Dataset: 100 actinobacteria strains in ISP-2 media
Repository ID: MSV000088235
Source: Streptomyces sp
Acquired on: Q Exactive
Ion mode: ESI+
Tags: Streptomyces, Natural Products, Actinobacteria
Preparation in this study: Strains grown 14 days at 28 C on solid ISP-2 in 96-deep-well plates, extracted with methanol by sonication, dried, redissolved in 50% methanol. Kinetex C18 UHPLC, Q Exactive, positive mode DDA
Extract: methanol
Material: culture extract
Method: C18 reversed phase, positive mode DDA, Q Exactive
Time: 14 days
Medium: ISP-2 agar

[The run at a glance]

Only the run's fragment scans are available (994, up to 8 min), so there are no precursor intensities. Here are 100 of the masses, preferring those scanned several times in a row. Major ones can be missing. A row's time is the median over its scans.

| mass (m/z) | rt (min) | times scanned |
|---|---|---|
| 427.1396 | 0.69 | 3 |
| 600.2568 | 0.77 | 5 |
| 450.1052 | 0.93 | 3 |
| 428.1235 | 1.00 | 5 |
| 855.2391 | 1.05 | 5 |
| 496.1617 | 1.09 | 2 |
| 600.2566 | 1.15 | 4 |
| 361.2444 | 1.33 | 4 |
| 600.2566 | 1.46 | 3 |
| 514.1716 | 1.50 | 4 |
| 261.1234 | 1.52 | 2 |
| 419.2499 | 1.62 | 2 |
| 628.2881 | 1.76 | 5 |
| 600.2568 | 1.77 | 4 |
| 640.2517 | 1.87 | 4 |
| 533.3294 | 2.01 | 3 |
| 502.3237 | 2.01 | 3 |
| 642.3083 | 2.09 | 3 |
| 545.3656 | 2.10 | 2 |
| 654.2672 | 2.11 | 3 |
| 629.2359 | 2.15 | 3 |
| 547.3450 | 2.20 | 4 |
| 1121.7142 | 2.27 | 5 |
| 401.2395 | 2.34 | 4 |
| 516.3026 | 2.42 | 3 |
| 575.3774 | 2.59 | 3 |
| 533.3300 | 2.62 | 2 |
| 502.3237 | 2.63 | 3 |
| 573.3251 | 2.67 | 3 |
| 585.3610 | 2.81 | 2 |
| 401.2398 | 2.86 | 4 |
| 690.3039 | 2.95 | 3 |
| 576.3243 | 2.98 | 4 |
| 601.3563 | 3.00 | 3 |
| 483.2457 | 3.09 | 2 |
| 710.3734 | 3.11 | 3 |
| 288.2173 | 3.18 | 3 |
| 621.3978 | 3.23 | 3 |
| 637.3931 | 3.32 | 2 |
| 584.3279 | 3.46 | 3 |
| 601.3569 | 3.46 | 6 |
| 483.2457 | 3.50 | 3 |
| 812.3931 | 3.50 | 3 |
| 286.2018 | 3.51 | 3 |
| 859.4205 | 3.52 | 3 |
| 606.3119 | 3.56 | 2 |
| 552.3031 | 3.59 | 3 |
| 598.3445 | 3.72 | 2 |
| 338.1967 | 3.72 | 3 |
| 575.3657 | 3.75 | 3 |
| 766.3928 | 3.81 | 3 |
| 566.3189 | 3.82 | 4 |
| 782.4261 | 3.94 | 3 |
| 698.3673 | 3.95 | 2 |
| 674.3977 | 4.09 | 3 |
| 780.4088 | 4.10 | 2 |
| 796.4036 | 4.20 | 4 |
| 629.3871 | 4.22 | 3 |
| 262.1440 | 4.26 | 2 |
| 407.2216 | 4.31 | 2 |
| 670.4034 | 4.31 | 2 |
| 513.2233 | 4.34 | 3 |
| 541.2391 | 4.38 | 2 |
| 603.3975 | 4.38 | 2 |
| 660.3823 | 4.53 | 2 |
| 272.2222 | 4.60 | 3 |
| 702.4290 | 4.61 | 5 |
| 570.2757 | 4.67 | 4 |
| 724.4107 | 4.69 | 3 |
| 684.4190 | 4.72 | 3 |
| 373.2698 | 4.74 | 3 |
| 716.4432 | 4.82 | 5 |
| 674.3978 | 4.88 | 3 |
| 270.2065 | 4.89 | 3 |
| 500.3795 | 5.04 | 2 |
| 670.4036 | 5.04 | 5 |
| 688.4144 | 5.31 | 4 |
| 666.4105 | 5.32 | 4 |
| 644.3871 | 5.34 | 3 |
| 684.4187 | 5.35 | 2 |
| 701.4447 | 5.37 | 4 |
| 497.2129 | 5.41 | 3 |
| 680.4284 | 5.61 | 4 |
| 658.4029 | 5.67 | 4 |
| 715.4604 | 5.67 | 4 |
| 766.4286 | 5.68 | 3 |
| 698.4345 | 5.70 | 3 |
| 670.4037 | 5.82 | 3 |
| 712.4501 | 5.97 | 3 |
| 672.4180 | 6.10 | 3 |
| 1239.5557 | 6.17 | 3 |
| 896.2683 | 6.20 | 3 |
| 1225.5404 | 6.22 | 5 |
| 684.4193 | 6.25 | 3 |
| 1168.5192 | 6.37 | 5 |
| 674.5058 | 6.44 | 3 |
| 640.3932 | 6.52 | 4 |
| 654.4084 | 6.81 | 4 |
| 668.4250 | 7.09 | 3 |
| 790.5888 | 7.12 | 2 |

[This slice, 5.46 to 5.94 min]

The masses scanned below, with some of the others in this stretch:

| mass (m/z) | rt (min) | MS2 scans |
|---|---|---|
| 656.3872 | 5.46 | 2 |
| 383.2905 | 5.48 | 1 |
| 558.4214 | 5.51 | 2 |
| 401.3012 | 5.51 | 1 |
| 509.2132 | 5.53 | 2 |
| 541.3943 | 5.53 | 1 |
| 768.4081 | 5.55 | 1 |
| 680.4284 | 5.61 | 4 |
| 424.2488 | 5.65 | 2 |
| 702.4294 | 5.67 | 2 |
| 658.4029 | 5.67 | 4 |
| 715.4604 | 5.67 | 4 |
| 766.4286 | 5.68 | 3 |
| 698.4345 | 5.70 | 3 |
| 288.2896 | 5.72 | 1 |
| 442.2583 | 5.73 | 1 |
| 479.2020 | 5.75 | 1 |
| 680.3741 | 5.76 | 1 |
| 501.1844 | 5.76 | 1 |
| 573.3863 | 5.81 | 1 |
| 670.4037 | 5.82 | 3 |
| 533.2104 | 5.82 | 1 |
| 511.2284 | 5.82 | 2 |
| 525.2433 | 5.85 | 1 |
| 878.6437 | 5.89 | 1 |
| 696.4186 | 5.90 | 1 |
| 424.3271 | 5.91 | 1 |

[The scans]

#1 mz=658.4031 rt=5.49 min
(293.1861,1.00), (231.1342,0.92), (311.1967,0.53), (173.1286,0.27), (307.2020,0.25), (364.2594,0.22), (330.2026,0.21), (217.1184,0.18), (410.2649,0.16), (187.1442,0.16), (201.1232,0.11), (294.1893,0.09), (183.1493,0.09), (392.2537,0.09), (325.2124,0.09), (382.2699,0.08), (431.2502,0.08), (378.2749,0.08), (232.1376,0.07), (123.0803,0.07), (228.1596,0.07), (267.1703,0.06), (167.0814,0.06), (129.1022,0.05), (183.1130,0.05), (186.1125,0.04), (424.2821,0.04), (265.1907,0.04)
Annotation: Ranked ion formulas (unconfirmed): C31H56N5O10+ 0.61. If right, neutral C31H55N5O10, [M+H]+. Under C31H56N5O10+: assigned ions: 431.2502 C19H35N4O7+, 410.2649 C21H36N3O5+, 392.2537 C21H34N3O4+, 382.2699 C20H36N3O4+, 378.2749 C21H36N3O3+, 364.2594 C20H34N3O3+, 330.2026 C15H28N3O5+, 325.2124 C17H29N2O4+, 311.1967 C16H27N2O4+, 307.2020 C17H27N2O3+, 293.1861 C16H25N2O3+, 267.1703 C14H23N2O3+, 265.1907 C15H25N2O2+, 231.1342 C10H19N2O4+, 228.1596 C12H22NO3+, 217.1184 C9H17N2O4+, 187.1442 C9H19N2O2+, 186.1125 C9H16NO3+, 183.1493 C10H19N2O+, 183.1130 C9H15N2O2+, 173.1286 C8H17N2O2+, 167.0814 C8H11N2O2+, 129.1022 C6H13N2O+, 123.0803 C8H11O+.

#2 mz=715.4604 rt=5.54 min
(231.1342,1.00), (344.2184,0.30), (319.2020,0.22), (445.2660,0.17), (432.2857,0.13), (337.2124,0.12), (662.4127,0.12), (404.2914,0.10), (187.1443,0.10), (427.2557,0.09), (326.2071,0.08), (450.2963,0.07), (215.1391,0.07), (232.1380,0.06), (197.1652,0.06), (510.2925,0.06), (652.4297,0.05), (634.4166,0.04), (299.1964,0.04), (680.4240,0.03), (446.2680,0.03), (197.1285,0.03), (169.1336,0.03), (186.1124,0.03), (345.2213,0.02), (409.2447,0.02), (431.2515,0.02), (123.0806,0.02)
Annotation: Likely formula C34H59N5O10 ([M+NH4]+, ion C34H63N6O10+). (p = 0.88).
Annotated peaks: m/z 662.4127 C34H56N5O8+ loss of 2 H2O + NH3 | m/z 652.4297 C33H58N5O8+ loss of CH5NO2 | m/z 634.4166 C33H56N5O7+ | m/z 510.2925 C24H40N5O7+ | m/z 450.2963 C24H40N3O5+ | m/z 445.2660 C20H37N4O7+ | m/z 432.2857 C24H38N3O4+ | m/z 427.2557 C20H35N4O6+ | m/z 404.2914 C23H38N3O3+ | m/z 344.2184 C16H30N3O5+ | m/z 337.2124 C18H29N2O4+ | m/z 326.2071 C16H28N3O4+ | m/z 319.2020 C18H27N2O3+ | m/z 299.1964 C15H27N2O4+ | m/z 231.1342 C10H19N2O4+ | m/z 215.1391 C10H19N2O3+ | m/z 197.1652 C11H21N2O+ | m/z 187.1443 C9H19N2O2+

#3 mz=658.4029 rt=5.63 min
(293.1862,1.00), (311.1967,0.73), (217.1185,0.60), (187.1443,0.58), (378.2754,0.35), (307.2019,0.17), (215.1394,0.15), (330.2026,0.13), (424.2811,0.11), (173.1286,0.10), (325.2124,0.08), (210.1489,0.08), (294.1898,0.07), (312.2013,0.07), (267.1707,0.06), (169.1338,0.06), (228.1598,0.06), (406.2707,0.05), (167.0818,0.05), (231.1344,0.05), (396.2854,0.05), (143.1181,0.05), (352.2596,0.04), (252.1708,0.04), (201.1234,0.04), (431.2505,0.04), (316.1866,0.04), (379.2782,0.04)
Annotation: Ranked ion formulas (unconfirmed): C34H57N3NaO8+ 0.75; C31H56N5O10+ 0.11. If right, neutral C34H57N3O8, [M+Na]+. Under C34H57N3NaO8+: fragment formulas: 431.2505 C22H36N2NaO5+, 396.2854 C21H38N3O4+, 378.2754 C21H36N3O3+, 352.2596 C19H34N3O3+, 330.2026 C15H28N3O5+, 325.2124 C17H29N2O4+, 311.1967 C16H27N2O4+, 307.2019 C17H27N2O3+, 293.1862 C16H25N2O3+, 267.1707 C14H23N2O3+, 252.1708 C13H22N3O2+, 231.1344 C10H19N2O4+, 228.1598 C12H22NO3+, 217.1185 C9H17N2O4+, 215.1394 C10H19N2O3+, 210.1489 C12H20NO2+, 187.1443 C9H19N2O2+, 173.1286 C8H17N2O2+, 169.1338 C9H17N2O+, 167.0818 C8H11N2O2+, 143.1181 C7H15N2O+.

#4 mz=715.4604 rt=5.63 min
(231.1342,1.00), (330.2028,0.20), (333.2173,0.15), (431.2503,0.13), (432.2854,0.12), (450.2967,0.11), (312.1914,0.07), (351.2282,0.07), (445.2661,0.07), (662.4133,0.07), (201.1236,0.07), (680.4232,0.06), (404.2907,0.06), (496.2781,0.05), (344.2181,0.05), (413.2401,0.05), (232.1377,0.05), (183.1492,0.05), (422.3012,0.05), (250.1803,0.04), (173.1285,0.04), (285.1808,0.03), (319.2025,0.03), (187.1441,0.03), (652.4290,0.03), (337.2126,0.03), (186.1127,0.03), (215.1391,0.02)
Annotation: Likely formula C34H59N5O10 ([M+NH4]+, ion C34H63N6O10+). (p = 0.90).
Annotated peaks: m/z 680.4232 C34H58N5O9+ loss of H2O + NH3 | m/z 662.4133 C34H56N5O8+ loss of 2 H2O + NH3 | m/z 450.2967 C24H40N3O5+ | m/z 445.2661 C20H37N4O7+ | m/z 432.2854 C24H38N3O4+ | m/z 431.2503 C19H35N4O7+ | m/z 422.3012 C23H40N3O4+ | m/z 413.2401 C19H33N4O6+ | m/z 404.2907 C23H38N3O3+ | m/z 344.2181 C16H30N3O5+ | m/z 333.2173 C19H29N2O3+ | m/z 330.2028 C15H28N3O5+ | m/z 312.1914 C15H26N3O4+ | m/z 231.1342 C10H19N2O4+ | m/z 183.1492 C10H19N2O+

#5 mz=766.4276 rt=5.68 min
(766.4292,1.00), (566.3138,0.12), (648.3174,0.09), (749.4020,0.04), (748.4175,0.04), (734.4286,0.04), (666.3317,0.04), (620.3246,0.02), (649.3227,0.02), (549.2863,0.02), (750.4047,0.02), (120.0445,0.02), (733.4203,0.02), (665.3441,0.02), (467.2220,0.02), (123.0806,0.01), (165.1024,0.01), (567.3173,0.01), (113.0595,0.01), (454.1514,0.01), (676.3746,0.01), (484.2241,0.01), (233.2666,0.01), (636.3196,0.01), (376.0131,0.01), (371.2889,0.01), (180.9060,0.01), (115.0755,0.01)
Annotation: Losses from the precursor: NH3 to 749.4020, H2O to 748.4175. Small ions: 165.1024 C9H13N2O+, 123.0806 C8H11O+, 115.0755 C6H11O2+, 113.0595 C6H9O2+.

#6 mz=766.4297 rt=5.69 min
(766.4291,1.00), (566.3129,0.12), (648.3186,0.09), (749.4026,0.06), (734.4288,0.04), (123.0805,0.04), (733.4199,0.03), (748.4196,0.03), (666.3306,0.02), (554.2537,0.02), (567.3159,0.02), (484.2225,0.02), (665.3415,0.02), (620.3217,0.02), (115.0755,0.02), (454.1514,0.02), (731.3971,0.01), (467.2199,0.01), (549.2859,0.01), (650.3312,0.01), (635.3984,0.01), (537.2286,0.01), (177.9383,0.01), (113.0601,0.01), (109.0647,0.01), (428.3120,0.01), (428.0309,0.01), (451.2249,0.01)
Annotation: Losses from the precursor: NH3 to 749.4026, H2O to 748.4196. Small ions: 123.0805 C8H11O+, 115.0755 C6H11O2+, 113.0601 C6H9O2+, 109.0647 C7H9O+.

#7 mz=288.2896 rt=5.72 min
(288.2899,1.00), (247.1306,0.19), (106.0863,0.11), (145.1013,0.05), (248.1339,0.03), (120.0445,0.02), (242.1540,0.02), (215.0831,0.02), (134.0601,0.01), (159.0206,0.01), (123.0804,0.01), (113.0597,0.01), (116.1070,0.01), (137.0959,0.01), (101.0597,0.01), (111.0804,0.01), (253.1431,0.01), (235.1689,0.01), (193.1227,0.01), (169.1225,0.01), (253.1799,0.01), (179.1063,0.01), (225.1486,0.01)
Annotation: Ion formula C17H38NO2+; adduct and structure open.

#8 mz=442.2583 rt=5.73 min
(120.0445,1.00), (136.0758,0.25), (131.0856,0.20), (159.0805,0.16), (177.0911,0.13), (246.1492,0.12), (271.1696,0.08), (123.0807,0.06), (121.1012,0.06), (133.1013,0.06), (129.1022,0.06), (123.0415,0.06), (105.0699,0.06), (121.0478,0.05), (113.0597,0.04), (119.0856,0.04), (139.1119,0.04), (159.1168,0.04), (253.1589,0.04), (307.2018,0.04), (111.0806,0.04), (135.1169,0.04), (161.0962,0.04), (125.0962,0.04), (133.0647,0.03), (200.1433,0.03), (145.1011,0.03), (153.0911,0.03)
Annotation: Likely formula C26H35NO5 ([M+H]+, ion C26H36NO5+). (p = 0.95).
Annotated peaks: m/z 271.1696 C18H23O2+ | m/z 246.1492 C15H20NO2+ | m/z 177.0911 C11H13O2+ | m/z 159.1168 C12H15+ | m/z 159.0805 C11H11O+ | m/z 139.1119 C9H15O+ | m/z 136.0758 C8H10NO+ | m/z 133.1013 C10H13+ | m/z 131.0856 C10H11+ | m/z 123.0807 C8H11O+ | m/z 121.1012 C9H13+ | m/z 120.0445 C7H6NO+ | m/z 119.0856 C9H11+ | m/z 113.0597 C6H9O2+ | m/z 105.0699 C8H9+

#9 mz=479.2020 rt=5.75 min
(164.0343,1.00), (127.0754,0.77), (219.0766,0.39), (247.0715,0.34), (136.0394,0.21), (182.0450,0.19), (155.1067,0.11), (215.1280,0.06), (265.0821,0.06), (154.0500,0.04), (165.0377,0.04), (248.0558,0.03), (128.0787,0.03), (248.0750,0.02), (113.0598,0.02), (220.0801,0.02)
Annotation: Likely formula C23H30N2O9 ([M+H]+, ion C23H31N2O9+). (p = 0.96). Likely class: Benzene and substituted derivatives.
Annotated peaks: m/z 265.0821 C12H13N2O5+ | m/z 247.0715 C12H11N2O4+ | m/z 219.0766 C11H11N2O3+ | m/z 215.1280 C11H19O4+ | m/z 182.0450 C8H8NO4+ | m/z 164.0343 C8H6NO3+ | m/z 155.1067 C9H15O2+ | m/z 154.0500 C7H8NO3+ | m/z 136.0394 C7H6NO2+ | m/z 127.0754 C7H11O2+

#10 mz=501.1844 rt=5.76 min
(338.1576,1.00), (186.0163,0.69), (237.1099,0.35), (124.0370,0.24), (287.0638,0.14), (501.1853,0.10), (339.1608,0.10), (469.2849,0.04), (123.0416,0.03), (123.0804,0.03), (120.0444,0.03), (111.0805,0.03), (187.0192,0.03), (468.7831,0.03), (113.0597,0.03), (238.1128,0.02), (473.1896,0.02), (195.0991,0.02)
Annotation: Comes out with scan 9, and together they fit one molecule, C23H30N2O9, as [M+H]+ there and [M+Na]+ here. The ion is then C23H30N2NaO9+.
Annotated peaks: m/z 501.1853 C23H30N2NaO9+ (precursor) | m/z 338.1576 C15H25NNaO6+ | m/z 287.0638 C12H12N2NaO5+ | m/z 237.1099 C11H18NaO4+ | m/z 186.0163 C8H5NNaO3+ | m/z 124.0370 C4H7NNaO2+ | m/z 113.0597 C6H9O2+

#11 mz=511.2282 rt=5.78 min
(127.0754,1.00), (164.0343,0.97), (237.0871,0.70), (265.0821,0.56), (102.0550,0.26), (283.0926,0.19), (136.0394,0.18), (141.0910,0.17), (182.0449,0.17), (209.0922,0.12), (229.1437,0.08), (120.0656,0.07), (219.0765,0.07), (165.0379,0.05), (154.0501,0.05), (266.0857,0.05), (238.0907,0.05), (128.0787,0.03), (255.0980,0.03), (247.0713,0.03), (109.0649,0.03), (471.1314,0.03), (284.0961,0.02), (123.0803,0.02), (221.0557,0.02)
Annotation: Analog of 2-ethyl-4-[(z)-2-[(3-formamido-2-hydroxybenzoyl)amino]but-2-enoyl]oxy-3-(2-methylbutanoyloxy)pentanoic acid (CC=C(NC(=O)c1cccc(NC=O)c1O)C(=O)OC(C)C(OC(=O)C(C)CC)C(CC)C(=O)O); mass difference +18.0106, +H2O. 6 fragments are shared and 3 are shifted. Ion formula C24H35N2O10+. Reads as water added: a hydrated form, or a less dehydrated ion of the same compound. Treat the relationship as a lead only.
Annotated peaks: m/z 283.0926 C12H15N2O6+ | m/z 265.0821 C12H13N2O5+ | m/z 247.0713 C12H11N2O4+ | m/z 237.0871 C11H13N2O4+ | m/z 229.1437 C12H21O4+ | m/z 219.0765 C11H11N2O3+ | m/z 182.0449 C8H8NO4+ | m/z 164.0343 C8H6NO3+ | m/z 154.0501 C7H8NO3+ | m/z 136.0394 C7H6NO2+ | m/z 127.0754 C7H11O2+

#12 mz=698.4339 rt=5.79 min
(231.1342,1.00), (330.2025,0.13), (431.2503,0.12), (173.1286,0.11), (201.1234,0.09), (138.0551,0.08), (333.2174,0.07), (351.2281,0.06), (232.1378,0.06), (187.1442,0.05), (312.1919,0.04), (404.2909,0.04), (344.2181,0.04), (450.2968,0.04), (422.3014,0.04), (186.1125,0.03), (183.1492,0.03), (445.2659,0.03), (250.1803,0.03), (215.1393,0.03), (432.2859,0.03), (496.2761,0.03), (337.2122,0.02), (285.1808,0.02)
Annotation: This mass peaks at the same time as that of scan 2, and together they fit one molecule, C34H59N5O10, as [M+NH4]+ there and [M+H]+ here. The ion is then C34H60N5O10+.
Annotated peaks: m/z 431.2503 C19H35N4O7+ | m/z 351.2281 C19H31N2O4+ | m/z 333.2174 C19H29N2O3+ | m/z 330.2025 C15H28N3O5+ | m/z 312.1919 C15H26N3O4+ | m/z 231.1342 C10H19N2O4+ | m/z 187.1442 C9H19N2O2+ | m/z 173.1286 C8H17N2O2+ | m/z 138.0551 C7H8NO2+

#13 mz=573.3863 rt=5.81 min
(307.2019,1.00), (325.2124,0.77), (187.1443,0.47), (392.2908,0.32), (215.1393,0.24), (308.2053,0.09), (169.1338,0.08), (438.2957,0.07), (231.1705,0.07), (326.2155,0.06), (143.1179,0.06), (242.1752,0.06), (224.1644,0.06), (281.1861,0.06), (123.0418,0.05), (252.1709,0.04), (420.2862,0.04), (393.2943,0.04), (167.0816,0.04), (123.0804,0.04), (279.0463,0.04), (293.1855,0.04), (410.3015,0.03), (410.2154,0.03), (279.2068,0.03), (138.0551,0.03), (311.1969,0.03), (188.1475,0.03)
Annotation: Likely formula C28H52N4O8 ([M+H]+, ion C28H53N4O8+). (p = 0.97).
Annotated peaks: m/z 438.2957 C23H40N3O5+ | m/z 392.2908 C22H38N3O3+ | m/z 325.2124 C17H29N2O4+ | m/z 307.2019 C17H27N2O3+ | m/z 281.1861 C15H25N2O3+ | m/z 252.1709 C13H22N3O2+ | m/z 242.1752 C13H24NO3+ | m/z 231.1705 C11H23N2O3+ | m/z 224.1644 C13H22NO2+ | m/z 215.1393 C10H19N2O3+ | m/z 187.1443 C9H19N2O2+ | m/z 169.1338 C9H17N2O+ | m/z 167.0816 C8H11N2O2+ | m/z 143.1179 C7H15N2O+

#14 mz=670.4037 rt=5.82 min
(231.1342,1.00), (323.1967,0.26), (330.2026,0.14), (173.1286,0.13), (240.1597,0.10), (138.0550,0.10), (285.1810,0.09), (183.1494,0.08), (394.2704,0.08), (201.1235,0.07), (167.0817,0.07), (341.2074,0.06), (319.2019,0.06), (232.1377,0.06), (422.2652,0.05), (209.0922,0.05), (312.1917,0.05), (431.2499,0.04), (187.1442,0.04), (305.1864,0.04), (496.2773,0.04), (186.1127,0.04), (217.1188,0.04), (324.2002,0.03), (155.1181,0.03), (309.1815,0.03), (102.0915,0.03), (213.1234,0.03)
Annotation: Best ion formula, uncertain: C32H56N5O10+. (p = 0.75).
Annotated peaks: m/z 431.2499 C19H35N4O7+ | m/z 422.2652 C22H36N3O5+ | m/z 394.2704 C21H36N3O4+ | m/z 341.2074 C17H29N2O5+ | m/z 330.2026 C15H28N3O5+ | m/z 323.1967 C17H27N2O4+ | m/z 319.2019 C18H27N2O3+ | m/z 312.1917 C15H26N3O4+ | m/z 305.1864 C17H25N2O3+ | m/z 285.1810 C14H25N2O4+ | m/z 240.1597 C13H22NO3+ | m/z 231.1342 C10H19N2O4+ | m/z 209.0922 C10H13N2O3+ | m/z 187.1442 C9H19N2O2+ | m/z 183.1494 C10H19N2O+ | m/z 173.1286 C8H17N2O2+ | m/z 167.0817 C8H11N2O2+ | m/z 138.0550 C7H8NO2+

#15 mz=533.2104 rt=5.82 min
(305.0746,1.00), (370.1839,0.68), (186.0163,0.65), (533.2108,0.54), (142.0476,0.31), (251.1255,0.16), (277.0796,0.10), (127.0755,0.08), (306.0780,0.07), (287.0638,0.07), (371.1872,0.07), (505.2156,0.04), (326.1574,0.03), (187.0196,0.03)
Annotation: Ion formula C24H34N2NaO10+; adduct and structure open. (p = 0.99). Likely class: Benzene and substituted derivatives.
Annotated peaks: m/z 533.2108 C24H34N2NaO10+ (precursor) | m/z 370.1839 C16H29NNaO7+ | m/z 305.0746 C12H14N2NaO6+ | m/z 287.0638 C12H12N2NaO5+ | m/z 277.0796 C11H14N2NaO5+ | m/z 251.1255 C12H20NaO4+ | m/z 186.0163 C8H5NNaO3+ | m/z 142.0476 C4H9NNaO3+ | m/z 127.0755 C7H11O2+

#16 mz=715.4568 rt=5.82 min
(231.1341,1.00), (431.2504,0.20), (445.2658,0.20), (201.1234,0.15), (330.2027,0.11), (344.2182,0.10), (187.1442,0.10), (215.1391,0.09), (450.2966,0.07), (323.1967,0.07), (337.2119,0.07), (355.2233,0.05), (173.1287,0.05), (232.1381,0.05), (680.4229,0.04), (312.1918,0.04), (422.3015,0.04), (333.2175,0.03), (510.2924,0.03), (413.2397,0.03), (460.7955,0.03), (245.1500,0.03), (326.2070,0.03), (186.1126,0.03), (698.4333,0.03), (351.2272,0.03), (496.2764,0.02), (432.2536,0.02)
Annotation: Likely formula C34H59N5O10 ([M+NH4]+, ion C34H63N6O10+). (p = 0.89).
Annotated peaks: m/z 680.4229 C34H58N5O9+ loss of H2O + NH3 | m/z 450.2966 C24H40N3O5+ | m/z 445.2658 C20H37N4O7+ | m/z 431.2504 C19H35N4O7+ | m/z 344.2182 C16H30N3O5+ | m/z 337.2119 C18H29N2O4+ | m/z 330.2027 C15H28N3O5+ | m/z 323.1967 C17H27N2O4+ | m/z 231.1341 C10H19N2O4+ | m/z 215.1391 C10H19N2O3+ | m/z 187.1442 C9H19N2O2+ | m/z 173.1287 C8H17N2O2+

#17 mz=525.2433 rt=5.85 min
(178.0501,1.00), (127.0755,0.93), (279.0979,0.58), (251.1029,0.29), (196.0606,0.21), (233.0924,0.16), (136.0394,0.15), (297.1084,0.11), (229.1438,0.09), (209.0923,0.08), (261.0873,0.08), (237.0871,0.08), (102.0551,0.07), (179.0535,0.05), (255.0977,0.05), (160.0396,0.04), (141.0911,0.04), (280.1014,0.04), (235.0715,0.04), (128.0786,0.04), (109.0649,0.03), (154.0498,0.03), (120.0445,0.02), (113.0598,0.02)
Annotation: Small ions: 127.0755 C7H11O2+, 102.0551 C4H8NO2+. Ranked ion formulas (unconfirmed): C25H37N2O10+ 0.12.

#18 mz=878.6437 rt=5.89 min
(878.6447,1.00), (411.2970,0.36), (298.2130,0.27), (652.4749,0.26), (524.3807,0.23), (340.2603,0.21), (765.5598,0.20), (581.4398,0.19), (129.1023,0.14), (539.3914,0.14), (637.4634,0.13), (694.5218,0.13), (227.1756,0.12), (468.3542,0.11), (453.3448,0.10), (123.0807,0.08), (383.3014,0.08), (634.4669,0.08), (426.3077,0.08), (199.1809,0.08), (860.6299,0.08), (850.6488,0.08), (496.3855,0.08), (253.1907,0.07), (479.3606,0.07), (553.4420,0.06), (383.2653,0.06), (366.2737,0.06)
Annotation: Losses from the precursor: CO to 850.6488. Small ions: 129.1023 C6H13N2O+, 123.0807 C8H11O+.

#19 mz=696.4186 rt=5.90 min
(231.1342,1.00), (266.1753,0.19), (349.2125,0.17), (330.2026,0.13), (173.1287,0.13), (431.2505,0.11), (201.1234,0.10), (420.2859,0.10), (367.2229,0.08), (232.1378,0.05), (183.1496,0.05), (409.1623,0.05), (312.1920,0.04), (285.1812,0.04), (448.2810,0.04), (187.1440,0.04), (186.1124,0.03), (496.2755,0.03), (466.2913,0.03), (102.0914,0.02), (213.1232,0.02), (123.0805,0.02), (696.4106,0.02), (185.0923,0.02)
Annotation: Ranked ion formulas (unconfirmed): C37H59N3NaO8+ 0.59. If right, neutral C37H59N3O8, [M+Na]+. Under C37H59N3NaO8+: fragment formulas: 431.2505 C22H36N2NaO5+, 420.2859 C23H38N3O4+, 409.1623 C22H26NaO6+, 367.2229 C19H31N2O5+, 349.2125 C19H29N2O4+, 330.2026 C15H28N3O5+, 312.1920 C15H26N3O4+, 285.1812 C14H25N2O4+, 266.1753 C15H24NO3+, 231.1342 C10H19N2O4+, 183.1496 C10H19N2O+, 173.1287 C8H17N2O2+.

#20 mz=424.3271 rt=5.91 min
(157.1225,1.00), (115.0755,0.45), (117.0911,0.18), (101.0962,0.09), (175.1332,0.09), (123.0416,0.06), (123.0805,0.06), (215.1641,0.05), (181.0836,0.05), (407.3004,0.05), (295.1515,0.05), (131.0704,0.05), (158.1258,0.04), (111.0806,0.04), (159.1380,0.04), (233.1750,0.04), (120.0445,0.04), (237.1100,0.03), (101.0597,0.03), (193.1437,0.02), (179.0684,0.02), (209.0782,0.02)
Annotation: Likely formula C21H42O7 ([M+NH4]+, ion C21H46NO7+). (p = 0.97). Likely class: Organooxygen compounds.
Annotated peaks: m/z 407.3004 C21H43O7+ loss of NH3 | m/z 215.1641 C12H23O3+ | m/z 175.1332 C9H19O3+ | m/z 159.1380 C9H19O2+ | m/z 157.1225 C9H17O2+ | m/z 131.0704 C6H11O3+ | m/z 123.0805 C8H11O+ | m/z 117.0911 C6H13O2+ | m/z 115.0755 C6H11O2+ | m/z 111.0806 C7H11O+ | m/z 101.0962 C6H13O+
Candidates for C21H42O7 [M+NH4]+, with the chance of each: 0.46 C=CCOCC(C)OCC(C)OCC(C)OCC(C)OCC(C)OCC(C)O | 0.54 not listed

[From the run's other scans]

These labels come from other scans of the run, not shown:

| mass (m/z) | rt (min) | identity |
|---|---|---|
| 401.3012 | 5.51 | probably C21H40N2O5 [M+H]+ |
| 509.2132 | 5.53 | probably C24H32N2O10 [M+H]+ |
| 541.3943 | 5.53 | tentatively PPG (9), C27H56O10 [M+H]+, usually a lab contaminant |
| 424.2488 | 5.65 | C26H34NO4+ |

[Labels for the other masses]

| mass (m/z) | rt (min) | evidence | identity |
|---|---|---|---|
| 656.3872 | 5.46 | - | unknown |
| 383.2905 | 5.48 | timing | probably [M+H-H2O]+ of the molecule that gives 401.3012 (C21H40N2O5) |
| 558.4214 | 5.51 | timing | probably [M+NH4]+ of the molecule that gives 541.3943 (tentatively PPG (9)), usually a lab contaminant |
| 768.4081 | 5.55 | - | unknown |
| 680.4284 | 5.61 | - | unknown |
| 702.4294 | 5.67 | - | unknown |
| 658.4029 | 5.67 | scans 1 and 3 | unknown |
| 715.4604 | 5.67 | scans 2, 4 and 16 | probably C34H59N5O10 [M+NH4]+ |
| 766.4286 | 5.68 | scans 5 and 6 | unknown |
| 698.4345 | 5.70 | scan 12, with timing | probably [M+H]+ of the molecule that gives 715.4604 (C34H59N5O10) |
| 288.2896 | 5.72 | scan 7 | probably C17H38NO2+ |
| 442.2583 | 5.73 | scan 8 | probably C26H35NO5 [M+H]+ |
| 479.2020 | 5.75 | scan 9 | probably C23H30N2O9 [M+H]+ |
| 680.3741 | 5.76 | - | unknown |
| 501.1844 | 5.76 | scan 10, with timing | probably [M+Na]+ of the molecule that gives 479.2020 (C23H30N2O9) |
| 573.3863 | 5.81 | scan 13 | probably C28H52N4O8 [M+H]+ |
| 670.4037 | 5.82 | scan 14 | tentatively C32H56N5O10+ |
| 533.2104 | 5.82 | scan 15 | C24H34N2NaO10+ |
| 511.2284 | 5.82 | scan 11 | C24H35N2O10+ |
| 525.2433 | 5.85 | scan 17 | unknown |
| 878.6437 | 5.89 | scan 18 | unknown |
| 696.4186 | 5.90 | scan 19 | unknown |
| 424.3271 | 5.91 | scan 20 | probably C21H42O7 [M+NH4]+ |

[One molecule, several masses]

- At 5.51 min, 2 masses probably come from one molecule, C21H40N2O5: 401.3012 [M+H]+ and 383.2905 [M+H-H2O]+.
- At 5.53 min, 2 masses probably come from one molecule, tentatively PPG (9) (C27H56O10), usually a lab contaminant: 541.3943 [M+H]+ and 558.4214 [M+NH4]+.
- At 5.67 min, 2 masses probably come from one molecule, C34H59N5O10: 715.4604 [M+NH4]+ and 698.4345 [M+H]+.
- At 5.75 min, 2 masses probably come from one molecule, C23H30N2O9: 479.2020 [M+H]+ and 501.1844 [M+Na]+.